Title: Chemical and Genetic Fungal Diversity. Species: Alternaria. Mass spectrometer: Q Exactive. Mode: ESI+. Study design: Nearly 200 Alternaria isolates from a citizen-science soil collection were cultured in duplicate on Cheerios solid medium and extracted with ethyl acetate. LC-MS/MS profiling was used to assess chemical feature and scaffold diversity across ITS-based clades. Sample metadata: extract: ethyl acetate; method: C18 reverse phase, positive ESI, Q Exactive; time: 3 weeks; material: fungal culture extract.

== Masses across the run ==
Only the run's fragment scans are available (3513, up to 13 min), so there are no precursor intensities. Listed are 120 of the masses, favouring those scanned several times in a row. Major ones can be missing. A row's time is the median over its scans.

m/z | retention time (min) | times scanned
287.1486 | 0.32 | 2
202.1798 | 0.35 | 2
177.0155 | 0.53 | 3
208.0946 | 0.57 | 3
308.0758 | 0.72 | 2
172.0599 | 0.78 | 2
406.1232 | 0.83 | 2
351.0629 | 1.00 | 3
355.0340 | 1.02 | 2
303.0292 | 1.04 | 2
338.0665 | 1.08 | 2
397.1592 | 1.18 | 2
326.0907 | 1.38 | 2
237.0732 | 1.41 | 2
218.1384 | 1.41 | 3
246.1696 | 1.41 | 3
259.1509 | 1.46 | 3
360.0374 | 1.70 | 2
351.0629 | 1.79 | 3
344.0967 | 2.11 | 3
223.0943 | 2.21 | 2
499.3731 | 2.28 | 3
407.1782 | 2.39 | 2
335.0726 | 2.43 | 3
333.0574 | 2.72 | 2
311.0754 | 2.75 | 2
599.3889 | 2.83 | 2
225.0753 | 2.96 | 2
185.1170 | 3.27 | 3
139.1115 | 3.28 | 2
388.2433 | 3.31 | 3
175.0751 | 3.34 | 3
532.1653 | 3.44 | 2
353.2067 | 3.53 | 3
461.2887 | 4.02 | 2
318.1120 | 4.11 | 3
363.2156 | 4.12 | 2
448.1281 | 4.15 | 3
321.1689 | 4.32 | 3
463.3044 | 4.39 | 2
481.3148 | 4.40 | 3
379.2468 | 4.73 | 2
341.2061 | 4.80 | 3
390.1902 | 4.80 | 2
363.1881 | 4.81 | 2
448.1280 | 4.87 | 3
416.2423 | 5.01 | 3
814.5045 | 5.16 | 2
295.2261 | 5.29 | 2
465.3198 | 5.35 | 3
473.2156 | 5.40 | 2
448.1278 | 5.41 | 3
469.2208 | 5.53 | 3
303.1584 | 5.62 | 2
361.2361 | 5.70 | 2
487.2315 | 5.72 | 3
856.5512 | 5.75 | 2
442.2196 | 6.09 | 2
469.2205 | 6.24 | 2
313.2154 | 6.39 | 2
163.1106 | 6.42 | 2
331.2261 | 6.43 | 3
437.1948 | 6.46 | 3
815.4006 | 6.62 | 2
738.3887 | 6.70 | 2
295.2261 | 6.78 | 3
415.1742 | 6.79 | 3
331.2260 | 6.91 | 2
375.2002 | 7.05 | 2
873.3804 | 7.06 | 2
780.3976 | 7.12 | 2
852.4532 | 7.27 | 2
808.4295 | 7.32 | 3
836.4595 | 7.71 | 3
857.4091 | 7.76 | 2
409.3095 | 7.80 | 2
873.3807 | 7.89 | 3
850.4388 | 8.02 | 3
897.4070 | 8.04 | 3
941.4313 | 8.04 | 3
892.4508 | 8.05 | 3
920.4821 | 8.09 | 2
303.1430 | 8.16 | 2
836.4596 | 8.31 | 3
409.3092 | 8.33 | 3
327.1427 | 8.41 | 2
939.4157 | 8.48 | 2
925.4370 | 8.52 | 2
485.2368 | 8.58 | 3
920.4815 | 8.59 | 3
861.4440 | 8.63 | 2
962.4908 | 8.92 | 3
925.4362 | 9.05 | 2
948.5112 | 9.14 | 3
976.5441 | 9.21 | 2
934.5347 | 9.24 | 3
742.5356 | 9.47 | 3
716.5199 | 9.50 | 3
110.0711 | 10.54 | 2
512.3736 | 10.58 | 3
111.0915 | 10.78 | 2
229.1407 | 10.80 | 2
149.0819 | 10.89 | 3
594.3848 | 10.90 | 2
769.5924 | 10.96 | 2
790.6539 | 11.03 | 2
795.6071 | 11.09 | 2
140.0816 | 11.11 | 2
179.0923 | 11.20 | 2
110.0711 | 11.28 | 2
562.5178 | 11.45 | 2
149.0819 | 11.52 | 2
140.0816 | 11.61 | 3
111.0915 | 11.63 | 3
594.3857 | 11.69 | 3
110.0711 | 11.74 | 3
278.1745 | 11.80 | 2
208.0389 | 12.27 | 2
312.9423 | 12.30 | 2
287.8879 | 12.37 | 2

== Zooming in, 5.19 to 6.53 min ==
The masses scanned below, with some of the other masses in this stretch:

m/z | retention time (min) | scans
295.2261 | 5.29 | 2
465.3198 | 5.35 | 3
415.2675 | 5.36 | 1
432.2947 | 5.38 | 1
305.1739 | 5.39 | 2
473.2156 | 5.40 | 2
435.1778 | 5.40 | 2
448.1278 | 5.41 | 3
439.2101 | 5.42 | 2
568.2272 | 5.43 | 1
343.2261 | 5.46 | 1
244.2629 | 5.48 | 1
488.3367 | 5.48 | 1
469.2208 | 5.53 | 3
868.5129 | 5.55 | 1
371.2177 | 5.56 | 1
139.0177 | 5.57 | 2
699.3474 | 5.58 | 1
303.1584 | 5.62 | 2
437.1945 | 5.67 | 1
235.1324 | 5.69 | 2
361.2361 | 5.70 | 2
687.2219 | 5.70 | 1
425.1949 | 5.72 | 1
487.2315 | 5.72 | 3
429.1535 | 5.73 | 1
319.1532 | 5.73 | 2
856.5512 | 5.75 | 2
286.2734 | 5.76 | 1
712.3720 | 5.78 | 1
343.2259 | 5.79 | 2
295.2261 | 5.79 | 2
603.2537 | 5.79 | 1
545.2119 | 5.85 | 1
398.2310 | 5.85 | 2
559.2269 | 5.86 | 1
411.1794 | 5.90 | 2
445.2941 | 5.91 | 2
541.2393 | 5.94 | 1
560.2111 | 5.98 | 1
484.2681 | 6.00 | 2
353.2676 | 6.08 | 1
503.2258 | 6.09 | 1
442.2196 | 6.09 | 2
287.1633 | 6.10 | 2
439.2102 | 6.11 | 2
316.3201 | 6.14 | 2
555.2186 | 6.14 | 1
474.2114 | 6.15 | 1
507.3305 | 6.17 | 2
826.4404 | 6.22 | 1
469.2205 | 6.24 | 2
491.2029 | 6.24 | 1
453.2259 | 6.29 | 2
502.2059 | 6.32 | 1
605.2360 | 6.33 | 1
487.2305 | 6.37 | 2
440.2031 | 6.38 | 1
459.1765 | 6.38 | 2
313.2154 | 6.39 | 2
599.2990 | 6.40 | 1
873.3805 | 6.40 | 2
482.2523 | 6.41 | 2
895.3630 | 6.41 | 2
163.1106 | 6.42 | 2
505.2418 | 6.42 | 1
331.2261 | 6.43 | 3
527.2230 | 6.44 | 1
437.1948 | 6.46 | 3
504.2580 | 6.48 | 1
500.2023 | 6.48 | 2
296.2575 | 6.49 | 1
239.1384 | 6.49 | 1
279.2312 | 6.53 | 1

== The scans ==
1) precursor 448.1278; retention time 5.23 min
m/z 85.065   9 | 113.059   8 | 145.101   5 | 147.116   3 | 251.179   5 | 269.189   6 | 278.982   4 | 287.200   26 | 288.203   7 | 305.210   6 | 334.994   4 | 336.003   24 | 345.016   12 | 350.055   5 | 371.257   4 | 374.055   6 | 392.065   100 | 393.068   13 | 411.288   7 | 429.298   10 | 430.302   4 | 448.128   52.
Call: Likely metal adduct ion. Confidence 0.50.

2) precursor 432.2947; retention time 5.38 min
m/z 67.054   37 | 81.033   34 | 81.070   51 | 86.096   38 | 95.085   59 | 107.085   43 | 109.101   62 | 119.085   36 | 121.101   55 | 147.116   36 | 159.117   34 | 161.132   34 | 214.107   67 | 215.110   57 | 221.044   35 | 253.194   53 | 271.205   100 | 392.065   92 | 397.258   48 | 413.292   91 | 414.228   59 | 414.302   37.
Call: The ion is C22H42NO7+. Confidence 0.98.
Assigned peaks: 67.054 C5H7+ | 81.033 C5H5O+ | 81.070 C6H9+ | 95.085 C7H11+ | 107.085 C8H11+ | 109.101 C8H13+ | 119.085 C9H11+ | 121.101 C9H13+ | 147.116 C11H15+ | 159.117 C12H15+ | 161.132 C12H17+ | 214.107 C10H16NO4+ | 253.194 C19H25+ | 271.205 C19H27O+ | 397.258 C22H37O6+

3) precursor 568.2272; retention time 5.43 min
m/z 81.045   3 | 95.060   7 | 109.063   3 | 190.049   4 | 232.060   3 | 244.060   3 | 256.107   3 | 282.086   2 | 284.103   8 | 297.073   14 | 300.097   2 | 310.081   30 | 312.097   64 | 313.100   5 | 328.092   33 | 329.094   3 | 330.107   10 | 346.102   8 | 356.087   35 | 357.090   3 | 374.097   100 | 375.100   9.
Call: Fragments with one fitting formula: 95.060 C5H7N2+. Ranked ion formulas (unconfirmed): C29H34N3O9+, score 0.17. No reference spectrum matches.

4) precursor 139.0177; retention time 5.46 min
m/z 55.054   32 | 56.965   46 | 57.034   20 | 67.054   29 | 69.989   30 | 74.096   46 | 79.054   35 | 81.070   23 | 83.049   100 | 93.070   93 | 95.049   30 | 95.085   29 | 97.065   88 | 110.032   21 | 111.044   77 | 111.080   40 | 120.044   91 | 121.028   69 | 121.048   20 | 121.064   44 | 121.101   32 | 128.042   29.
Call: Reads as calcium adduct ion (CaC4H7N2O+). A better scan would help confirm this. Confidence 0.77.

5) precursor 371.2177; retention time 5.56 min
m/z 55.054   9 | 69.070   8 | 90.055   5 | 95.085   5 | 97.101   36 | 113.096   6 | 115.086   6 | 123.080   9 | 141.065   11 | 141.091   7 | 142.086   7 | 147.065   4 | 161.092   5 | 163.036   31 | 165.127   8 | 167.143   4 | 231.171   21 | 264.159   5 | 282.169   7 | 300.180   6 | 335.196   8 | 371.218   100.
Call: Likely formula C21H32O4 ([M+Na]+, ion C21H32NaO4+). A better scan would help confirm this. Confidence 0.86.
Assigned peaks: 55.054 C4H7+ | 69.070 C5H9+ | 95.085 C7H11+ | 97.101 C7H13+ | 113.096 C7H13O+ | 123.080 C8H11O+ | 141.091 C8H13O2+ | 147.065 C6H11O4+ | 163.036 C7H8NaO3+ | 165.127 C11H17O+ | 167.143 C11H19O+ | 231.171 C14H24NaO+ | 371.218 C21H32NaO4+ (precursor)

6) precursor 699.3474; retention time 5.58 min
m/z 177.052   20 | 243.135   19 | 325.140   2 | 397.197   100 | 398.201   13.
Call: Ranked ion formulas (unconfirmed): C40H52NaO9+, score 0.12. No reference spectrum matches.

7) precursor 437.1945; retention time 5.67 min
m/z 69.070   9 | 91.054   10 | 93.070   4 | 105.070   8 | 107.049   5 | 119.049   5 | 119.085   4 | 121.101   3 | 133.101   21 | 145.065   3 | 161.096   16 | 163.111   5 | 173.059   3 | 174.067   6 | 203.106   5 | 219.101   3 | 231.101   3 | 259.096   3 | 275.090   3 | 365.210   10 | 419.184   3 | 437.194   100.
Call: The ion is C26H29O6+. May be an in-source fragment. Confidence 0.94.
Assigned peaks: 69.070 C5H9+ | 91.054 C7H7+ | 93.070 C7H9+ | 105.070 C8H9+ | 107.049 C7H7O+ | 119.049 C8H7O+ | 119.085 C9H11+ | 121.101 C9H13+ | 133.101 C10H13+ | 145.065 C10H9O+ | 161.096 C11H13O+ | 163.111 C11H15O+ | 173.059 C11H9O2+ | 174.067 C11H10O2+• | 203.106 C13H15O2+ | 219.101 C13H15O3+ | 231.101 C14H15O3+ | 259.096 C15H15O4+ | 275.090 C15H15O5+ | 365.210 C24H29O3+ | 419.184 C26H27O5+ | 437.194 C26H29O6+ (precursor)

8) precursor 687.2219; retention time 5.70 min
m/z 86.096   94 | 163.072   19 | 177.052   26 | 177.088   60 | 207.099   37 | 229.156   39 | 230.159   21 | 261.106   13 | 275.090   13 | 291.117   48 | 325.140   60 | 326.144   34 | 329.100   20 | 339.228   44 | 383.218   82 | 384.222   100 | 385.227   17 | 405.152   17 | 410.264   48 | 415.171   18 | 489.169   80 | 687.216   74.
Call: Fragments with one fitting formula: 86.096 C5H12N+. Commonly read as 86.096 (leucine or isoleucine immonium), though other structures fit. No confident formula. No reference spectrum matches.

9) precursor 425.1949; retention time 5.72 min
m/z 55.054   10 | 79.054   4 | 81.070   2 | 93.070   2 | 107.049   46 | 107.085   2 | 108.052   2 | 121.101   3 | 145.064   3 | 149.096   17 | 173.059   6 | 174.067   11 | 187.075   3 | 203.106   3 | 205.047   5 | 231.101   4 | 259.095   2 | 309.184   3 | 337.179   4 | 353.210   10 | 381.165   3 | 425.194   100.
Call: The ion is C25H29O6+. Confidence 1.00.
Assigned peaks: 55.054 C4H7+ | 79.054 C6H7+ | 81.070 C6H9+ | 93.070 C7H9+ | 107.049 C7H7O+ | 107.085 C8H11+ | 121.101 C9H13+ | 145.064 C10H9O+ | 149.096 C10H13O+ | 173.059 C11H9O2+ | 174.067 C11H10O2+• | 187.075 C12H11O2+ | 203.106 C13H15O2+ | 231.101 C14H15O3+ | 259.095 C15H15O4+ | 309.184 C21H25O2+ | 337.179 C22H25O3+ | 353.210 C23H29O3+ | 425.194 C25H29O6+ (precursor)

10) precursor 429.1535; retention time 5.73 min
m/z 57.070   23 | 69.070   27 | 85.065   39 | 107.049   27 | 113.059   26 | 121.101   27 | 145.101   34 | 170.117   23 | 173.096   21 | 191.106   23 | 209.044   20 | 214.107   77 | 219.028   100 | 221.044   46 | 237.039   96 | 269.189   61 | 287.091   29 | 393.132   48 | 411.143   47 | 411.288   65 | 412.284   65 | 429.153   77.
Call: The ion is C23H25O8+. Confidence 0.97.
Assigned peaks: 57.070 C4H9+ | 69.070 C5H9+ | 85.065 C5H9O+ | 107.049 C7H7O+ | 113.059 C6H9O2+ | 121.101 C9H13+ | 145.101 C11H13+ | 173.096 C12H13O+ | 191.106 C12H15O2+ | 209.044 C10H9O5+ | 219.028 C11H7O5+ | 221.044 C11H9O5+ | 237.039 C11H9O6+ | 287.091 C16H15O5+ | 393.132 C23H21O6+ | 411.143 C23H23O7+ | 429.153 C23H25O8+ (precursor)

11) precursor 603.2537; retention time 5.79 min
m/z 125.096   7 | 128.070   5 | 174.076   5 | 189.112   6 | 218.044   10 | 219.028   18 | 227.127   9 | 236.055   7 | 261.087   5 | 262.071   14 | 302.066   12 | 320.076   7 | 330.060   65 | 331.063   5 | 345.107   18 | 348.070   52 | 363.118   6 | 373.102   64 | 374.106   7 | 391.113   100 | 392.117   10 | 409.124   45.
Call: Best ion formula, uncertain: C30H39N2O11+. Confidence 0.67.
Assigned peaks: 125.096 C8H13O+ | 128.070 C6H10NO2+ | 174.076 C7H12NO4+ | 189.112 C9H17O4+ | 218.044 C11H8NO4+ | 219.028 C11H7O5+ | 227.127 C12H19O4+ | 236.055 C11H10NO5+ | 261.087 C13H13N2O4+ | 262.071 C13H12NO5+ | 302.066 C15H12NO6+ | 320.076 C15H14NO7+ | 330.060 C16H12NO7+ | 345.107 C17H17N2O6+ | 348.070 C16H14NO8+ | 363.118 C17H19N2O7+ | 373.102 C18H17N2O7+ | 391.113 C18H19N2O8+ | 409.124 C18H21N2O9+

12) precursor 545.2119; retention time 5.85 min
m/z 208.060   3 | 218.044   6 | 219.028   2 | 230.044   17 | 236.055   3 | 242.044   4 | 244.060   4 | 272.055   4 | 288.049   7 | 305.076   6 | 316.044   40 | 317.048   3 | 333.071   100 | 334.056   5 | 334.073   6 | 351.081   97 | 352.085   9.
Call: Best ion formula, uncertain: C27H33N2O10+. Confidence 0.87. Class: Anthracyclines.
Assigned peaks: 218.044 C11H8NO4+ | 230.044 C12H8NO4+ | 272.055 C14H10NO5+ | 288.049 C14H10NO6+ | 305.076 C14H13N2O6+ | 316.044 C15H10NO7+ | 333.071 C15H13N2O7+ | 334.056 C15H12NO8+ | 351.081 C15H15N2O8+
Structure candidates for C27H29NO10 [M+NH4]+, most likely first: Esorubicin, COc1cccc2c1C(=O)c1c(O)c3c(c(O)c1C2=O)CC(O)(C(=O)CO)CC3OC1CC(N)CC(C)O1, p=24% | none of these, p=76%

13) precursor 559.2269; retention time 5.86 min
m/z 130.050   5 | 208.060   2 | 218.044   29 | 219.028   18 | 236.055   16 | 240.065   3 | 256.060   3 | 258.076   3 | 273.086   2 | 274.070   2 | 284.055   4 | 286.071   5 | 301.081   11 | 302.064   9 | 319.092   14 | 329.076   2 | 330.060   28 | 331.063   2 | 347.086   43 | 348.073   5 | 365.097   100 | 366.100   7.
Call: The ion is C28H35N2O10+. Confidence 0.93.
Assigned peaks: 130.050 C5H8NO3+ | 218.044 C11H8NO4+ | 219.028 C11H7O5+ | 236.055 C11H10NO5+ | 286.071 C15H12NO5+ | 301.081 C15H13N2O5+ | 319.092 C15H15N2O6+ | 330.060 C16H12NO7+ | 347.086 C16H15N2O7+ | 365.097 C16H17N2O8+

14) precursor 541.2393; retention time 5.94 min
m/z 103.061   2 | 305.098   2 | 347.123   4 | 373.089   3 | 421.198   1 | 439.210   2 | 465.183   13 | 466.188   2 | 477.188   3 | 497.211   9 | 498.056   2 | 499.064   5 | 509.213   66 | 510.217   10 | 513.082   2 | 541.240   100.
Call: Likely formula C28H38O9 ([M+Na]+, ion C28H38NaO9+). Confidence 0.91.
Assigned peaks: 373.089 C17H18NaO8+ | 509.213 C27H34NaO8+ | 541.240 C28H38NaO9+ (precursor)
Structure candidates for C28H38O9 [M+Na]+, most likely first: COC(=O)CC1=C(C)C2CC3(C)C(=O)OC4OC(C)C(=O)C(C(=O)OC)(C43)C2(C)CC=C1C(C)(C)OC, p=18% | none of these, p=82%

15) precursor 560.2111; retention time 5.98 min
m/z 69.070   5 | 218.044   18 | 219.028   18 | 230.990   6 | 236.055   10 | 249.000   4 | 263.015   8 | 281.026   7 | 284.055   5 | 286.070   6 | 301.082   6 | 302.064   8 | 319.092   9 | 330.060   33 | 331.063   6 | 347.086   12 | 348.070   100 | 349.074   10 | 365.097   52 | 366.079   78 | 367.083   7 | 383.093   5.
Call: No confident formula. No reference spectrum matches.

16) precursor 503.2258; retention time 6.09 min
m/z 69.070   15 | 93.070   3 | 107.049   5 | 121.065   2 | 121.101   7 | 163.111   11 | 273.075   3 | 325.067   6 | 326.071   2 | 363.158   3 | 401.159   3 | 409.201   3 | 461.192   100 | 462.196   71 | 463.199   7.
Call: Fragments with one fitting formula: 163.111 C11H15O+, 121.101 C9H13+, 107.049 C7H7O+, 69.070 C5H9+. No confident formula. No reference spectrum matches.

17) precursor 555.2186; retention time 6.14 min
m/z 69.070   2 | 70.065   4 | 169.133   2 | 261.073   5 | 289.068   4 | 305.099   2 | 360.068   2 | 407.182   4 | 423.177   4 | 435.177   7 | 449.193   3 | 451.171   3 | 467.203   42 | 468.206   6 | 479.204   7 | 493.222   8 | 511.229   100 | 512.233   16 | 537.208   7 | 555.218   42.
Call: Likely formula C28H36O10 ([M+Na]+, ion C28H36NaO10+). Confidence 0.95.
Assigned peaks: 261.073 C12H14NaO5+ | 423.177 C23H28NaO6+ | 435.177 C24H28NaO6+ | 467.203 C25H32NaO7+ | 511.229 C27H36NaO8+ | 537.208 C28H34NaO9+ | 555.218 C28H36NaO10+ (precursor)

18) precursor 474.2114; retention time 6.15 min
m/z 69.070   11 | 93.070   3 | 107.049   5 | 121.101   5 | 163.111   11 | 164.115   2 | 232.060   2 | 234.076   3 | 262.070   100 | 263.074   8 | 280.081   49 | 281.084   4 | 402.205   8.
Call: Fragments with one fitting formula: 163.111 C11H15O+, 121.101 C9H13+, 107.049 C7H7O+, 69.070 C5H9+. No confident formula. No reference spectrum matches.

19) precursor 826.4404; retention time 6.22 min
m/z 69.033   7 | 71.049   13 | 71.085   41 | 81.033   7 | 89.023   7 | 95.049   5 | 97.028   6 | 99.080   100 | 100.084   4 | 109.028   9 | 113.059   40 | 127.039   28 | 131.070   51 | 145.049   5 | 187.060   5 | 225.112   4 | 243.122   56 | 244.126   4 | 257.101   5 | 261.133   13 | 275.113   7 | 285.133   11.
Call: Fragments with one fitting formula: 131.070 C6H11O3+, 127.039 C6H7O3+, 113.059 C6H9O2+, 109.028 C6H5O2+, 99.080 C6H11O+, 97.028 C5H5O2+, 89.023 C3H5O3+, 81.033 C5H5O+, 71.085 C5H11+, 71.049 C4H7O+, 69.033 C4H5O+. No confident formula. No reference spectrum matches.

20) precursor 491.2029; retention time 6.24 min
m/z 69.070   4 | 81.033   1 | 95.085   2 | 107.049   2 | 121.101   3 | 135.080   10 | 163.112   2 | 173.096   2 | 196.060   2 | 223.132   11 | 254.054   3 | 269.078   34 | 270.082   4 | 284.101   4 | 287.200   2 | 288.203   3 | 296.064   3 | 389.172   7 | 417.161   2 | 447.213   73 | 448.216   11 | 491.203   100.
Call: Likely formula C27H32O7 ([M+Na]+, ion C27H32NaO7+). Confidence 0.97.
Assigned peaks: 69.070 C5H9+ | 135.080 C9H11O+ | 223.132 C13H19O3+ | 269.078 C14H14NaO4+ | 389.172 C23H26NaO4+ | 447.213 C26H32NaO5+ | 491.203 C27H32NaO7+ (precursor)

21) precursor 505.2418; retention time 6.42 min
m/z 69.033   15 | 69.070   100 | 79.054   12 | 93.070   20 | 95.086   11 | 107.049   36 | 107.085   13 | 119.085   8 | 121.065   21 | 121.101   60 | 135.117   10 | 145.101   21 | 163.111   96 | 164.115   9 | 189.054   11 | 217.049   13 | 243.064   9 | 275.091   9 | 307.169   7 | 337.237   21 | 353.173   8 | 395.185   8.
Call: Likely formula C27H36O9 ([M+H]+, ion C27H37O9+). Confidence 0.80.
Assigned peaks: 69.033 C4H5O+ | 69.070 C5H9+ | 79.054 C6H7+ | 93.070 C7H9+ | 95.086 C7H11+ | 107.049 C7H7O+ | 107.085 C8H11+ | 119.085 C9H11+ | 121.065 C8H9O+ | 121.101 C9H13+ | 135.117 C10H15+ | 145.101 C11H13+ | 163.111 C11H15O+ | 189.054 C11H9O3+ | 217.049 C12H9O4+ | 243.064 C14H11O4+ | 275.091 C15H15O5+ | 307.169 C21H23O2+ | 337.237 C20H33O4+ | 353.173 C22H25O4+ | 395.185 C24H27O5+

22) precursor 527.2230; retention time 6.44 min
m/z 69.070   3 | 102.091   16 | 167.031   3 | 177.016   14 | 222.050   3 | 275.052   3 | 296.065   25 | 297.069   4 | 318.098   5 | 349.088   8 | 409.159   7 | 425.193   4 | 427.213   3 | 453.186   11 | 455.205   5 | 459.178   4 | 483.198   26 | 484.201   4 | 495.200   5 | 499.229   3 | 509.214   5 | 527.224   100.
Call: Elutes with scan 21, and together they fit one molecule, C27H36O9, as [M+H]+ there and [M+Na]+ here. So this ion is probably C27H36NaO9+.
Assigned peaks: 69.070 C5H9+ | 167.031 C6H8NaO4+ | 177.016 C7H6NaO4+ | 222.050 C9H11NaO5+• | 275.052 C12H12NaO6+ | 296.065 C15H13NaO5+• | 349.088 C15H18NaO8+ | 425.193 C23H30NaO6+ | 453.186 C24H30NaO7+ | 483.198 C25H32NaO8+ | 499.229 C26H36NaO8+ | 509.214 C27H34NaO8+ | 527.224 C27H36NaO9+ (precursor)

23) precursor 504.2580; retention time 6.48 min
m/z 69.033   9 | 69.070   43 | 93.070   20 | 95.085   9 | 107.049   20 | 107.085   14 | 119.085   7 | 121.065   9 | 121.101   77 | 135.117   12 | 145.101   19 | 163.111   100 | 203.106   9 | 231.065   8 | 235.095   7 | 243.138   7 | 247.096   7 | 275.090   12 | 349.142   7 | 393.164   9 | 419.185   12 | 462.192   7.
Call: Best ion formula, uncertain: C27H38NO8+. This ion alone may not settle the call. Confidence 0.76.
Assigned peaks: 69.033 C4H5O+ | 69.070 C5H9+ | 93.070 C7H9+ | 95.085 C7H11+ | 107.049 C7H7O+ | 107.085 C8H11+ | 119.085 C9H11+ | 121.065 C8H9O+ | 121.101 C9H13+ | 135.117 C10H15+ | 145.101 C11H13+ | 163.111 C11H15O+ | 203.106 C13H15O2+ | 231.065 C13H11O4+ | 235.095 C13H15O4+ | 243.138 C16H19O2+ | 247.096 C14H15O4+ | 275.090 C15H15O5+ | 419.185 C26H27O5+

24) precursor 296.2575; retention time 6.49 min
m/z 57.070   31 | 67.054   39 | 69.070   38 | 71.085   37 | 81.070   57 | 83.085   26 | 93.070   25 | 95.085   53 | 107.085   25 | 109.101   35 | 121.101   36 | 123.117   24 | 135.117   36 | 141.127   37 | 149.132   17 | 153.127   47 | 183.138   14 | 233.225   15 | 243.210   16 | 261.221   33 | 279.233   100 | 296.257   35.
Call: The ion is C18H34NO2+. Confidence 1.00.
Assigned peaks: 57.070 C4H9+ | 67.054 C5H7+ | 69.070 C5H9+ | 71.085 C5H11+ | 81.070 C6H9+ | 83.085 C6H11+ | 93.070 C7H9+ | 95.085 C7H11+ | 107.085 C8H11+ | 109.101 C8H13+ | 121.101 C9H13+ | 123.117 C9H15+ | 135.117 C10H15+ | 141.127 C9H17O+ | 149.132 C11H17+ | 153.127 C10H17O+ | 183.138 C11H19O2+ | 233.225 C17H29+ | 243.210 C18H27+ | 261.221 C18H29O+ | 296.257 C18H34NO2+ (precursor)

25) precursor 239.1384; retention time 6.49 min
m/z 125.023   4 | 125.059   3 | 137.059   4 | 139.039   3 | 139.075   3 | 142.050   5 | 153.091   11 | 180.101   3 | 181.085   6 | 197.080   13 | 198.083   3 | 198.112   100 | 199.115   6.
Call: Best ion formula, uncertain: C12H19N2O3+. Confidence 0.87.
Assigned peaks: 125.023 C6H5O3+ | 137.059 C8H9O2+ | 142.050 C6H8NO3+ | 153.091 C9H13O2+ | 181.085 C10H13O3+ | 198.112 C10H16NO3+

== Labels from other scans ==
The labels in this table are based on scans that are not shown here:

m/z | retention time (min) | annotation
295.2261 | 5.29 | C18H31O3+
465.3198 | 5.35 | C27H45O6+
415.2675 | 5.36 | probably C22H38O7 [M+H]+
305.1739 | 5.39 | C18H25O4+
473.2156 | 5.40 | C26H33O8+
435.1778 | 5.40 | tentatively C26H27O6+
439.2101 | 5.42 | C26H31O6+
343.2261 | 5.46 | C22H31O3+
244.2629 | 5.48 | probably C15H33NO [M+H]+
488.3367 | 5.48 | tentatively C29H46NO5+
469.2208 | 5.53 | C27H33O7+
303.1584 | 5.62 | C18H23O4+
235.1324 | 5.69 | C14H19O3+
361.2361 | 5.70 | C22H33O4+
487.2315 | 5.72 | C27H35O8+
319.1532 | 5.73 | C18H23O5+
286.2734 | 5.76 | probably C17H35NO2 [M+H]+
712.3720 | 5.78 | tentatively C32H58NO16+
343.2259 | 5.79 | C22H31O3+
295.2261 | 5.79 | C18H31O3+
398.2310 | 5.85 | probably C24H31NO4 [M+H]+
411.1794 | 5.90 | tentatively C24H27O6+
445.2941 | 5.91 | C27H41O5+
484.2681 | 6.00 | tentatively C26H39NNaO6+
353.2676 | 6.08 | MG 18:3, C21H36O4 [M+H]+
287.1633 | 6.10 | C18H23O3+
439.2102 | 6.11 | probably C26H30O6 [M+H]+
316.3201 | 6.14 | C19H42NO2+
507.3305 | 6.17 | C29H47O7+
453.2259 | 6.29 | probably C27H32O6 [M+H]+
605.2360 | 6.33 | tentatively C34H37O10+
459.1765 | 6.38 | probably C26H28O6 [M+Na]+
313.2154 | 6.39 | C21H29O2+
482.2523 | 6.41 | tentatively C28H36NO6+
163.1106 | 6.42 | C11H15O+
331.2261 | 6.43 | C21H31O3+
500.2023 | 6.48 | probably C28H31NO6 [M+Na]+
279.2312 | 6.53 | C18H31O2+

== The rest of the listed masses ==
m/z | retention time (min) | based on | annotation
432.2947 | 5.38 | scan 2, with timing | probably [M+NH4]+ of the molecule that gives 415.2675 (C22H38O7)
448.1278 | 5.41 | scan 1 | probably a metal adduct ion
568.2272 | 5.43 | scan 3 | unlabelled
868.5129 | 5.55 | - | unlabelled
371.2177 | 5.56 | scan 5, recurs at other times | probably C21H32O4 [M+Na]+ (perhaps background, or a peak's tail)
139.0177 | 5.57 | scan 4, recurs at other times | probably a calcium adduct ion (perhaps background, or a peak's tail)
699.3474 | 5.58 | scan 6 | unlabelled
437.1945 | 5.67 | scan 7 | probably C26H29O6+
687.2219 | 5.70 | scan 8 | unlabelled
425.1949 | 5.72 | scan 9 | C25H29O6+
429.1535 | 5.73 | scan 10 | C23H25O8+
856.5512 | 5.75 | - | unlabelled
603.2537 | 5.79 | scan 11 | tentatively C30H39N2O11+
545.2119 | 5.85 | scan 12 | tentatively C27H33N2O10+
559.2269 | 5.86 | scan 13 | C28H35N2O10+
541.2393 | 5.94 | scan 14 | probably C28H38O9 [M+Na]+
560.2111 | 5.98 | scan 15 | unlabelled
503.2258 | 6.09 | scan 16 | unlabelled
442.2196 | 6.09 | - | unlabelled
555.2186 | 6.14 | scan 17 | probably C28H36O10 [M+Na]+
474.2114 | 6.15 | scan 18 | unlabelled
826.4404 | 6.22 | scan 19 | unlabelled
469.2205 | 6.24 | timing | probably [M+H]+ of the molecule that gives 491.2029 (C27H32O7)
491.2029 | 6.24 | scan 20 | probably C27H32O7 [M+Na]+
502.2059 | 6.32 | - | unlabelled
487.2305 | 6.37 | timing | probably [M+H-H2O]+ of the molecule that gives 505.2418 (C27H36O9)
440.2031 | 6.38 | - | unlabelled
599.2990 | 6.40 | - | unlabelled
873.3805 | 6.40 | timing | probably [2M+H]+ of the molecule that gives 459.1765 (C26H28O6)
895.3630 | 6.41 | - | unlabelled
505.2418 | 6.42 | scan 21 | probably C27H36O9 [M+H]+
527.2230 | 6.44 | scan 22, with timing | probably [M+Na]+ of the molecule that gives 505.2418 (C27H36O9)
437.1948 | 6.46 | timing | probably [M+H]+ of the molecule that gives 459.1765 (C26H28O6)
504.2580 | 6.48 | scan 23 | tentatively C27H38NO8+
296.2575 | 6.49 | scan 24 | C18H34NO2+
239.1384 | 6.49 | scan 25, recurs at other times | tentatively C12H19N2O3+ (perhaps background, or a peak's tail)

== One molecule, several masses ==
- At 5.36 min, 2 masses probably come from one molecule, C22H38O7: 415.2675 [M+H]+ and 432.2947 [M+NH4]+.
- At 6.24 min, 2 masses probably come from one molecule, C27H32O7: 491.2029 [M+Na]+ and 469.2205 [M+H]+.
- At 6.38 min, 3 masses probably come from one molecule, C26H28O6: 459.1765 [M+Na]+, 437.1948 [M+H]+ and 873.3805 [2M+H]+.
- At 6.42 min, 3 masses probably come from one molecule, C27H36O9: 505.2418 [M+H]+, 527.2230 [M+Na]+ and 487.2305 [M+H-H2O]+.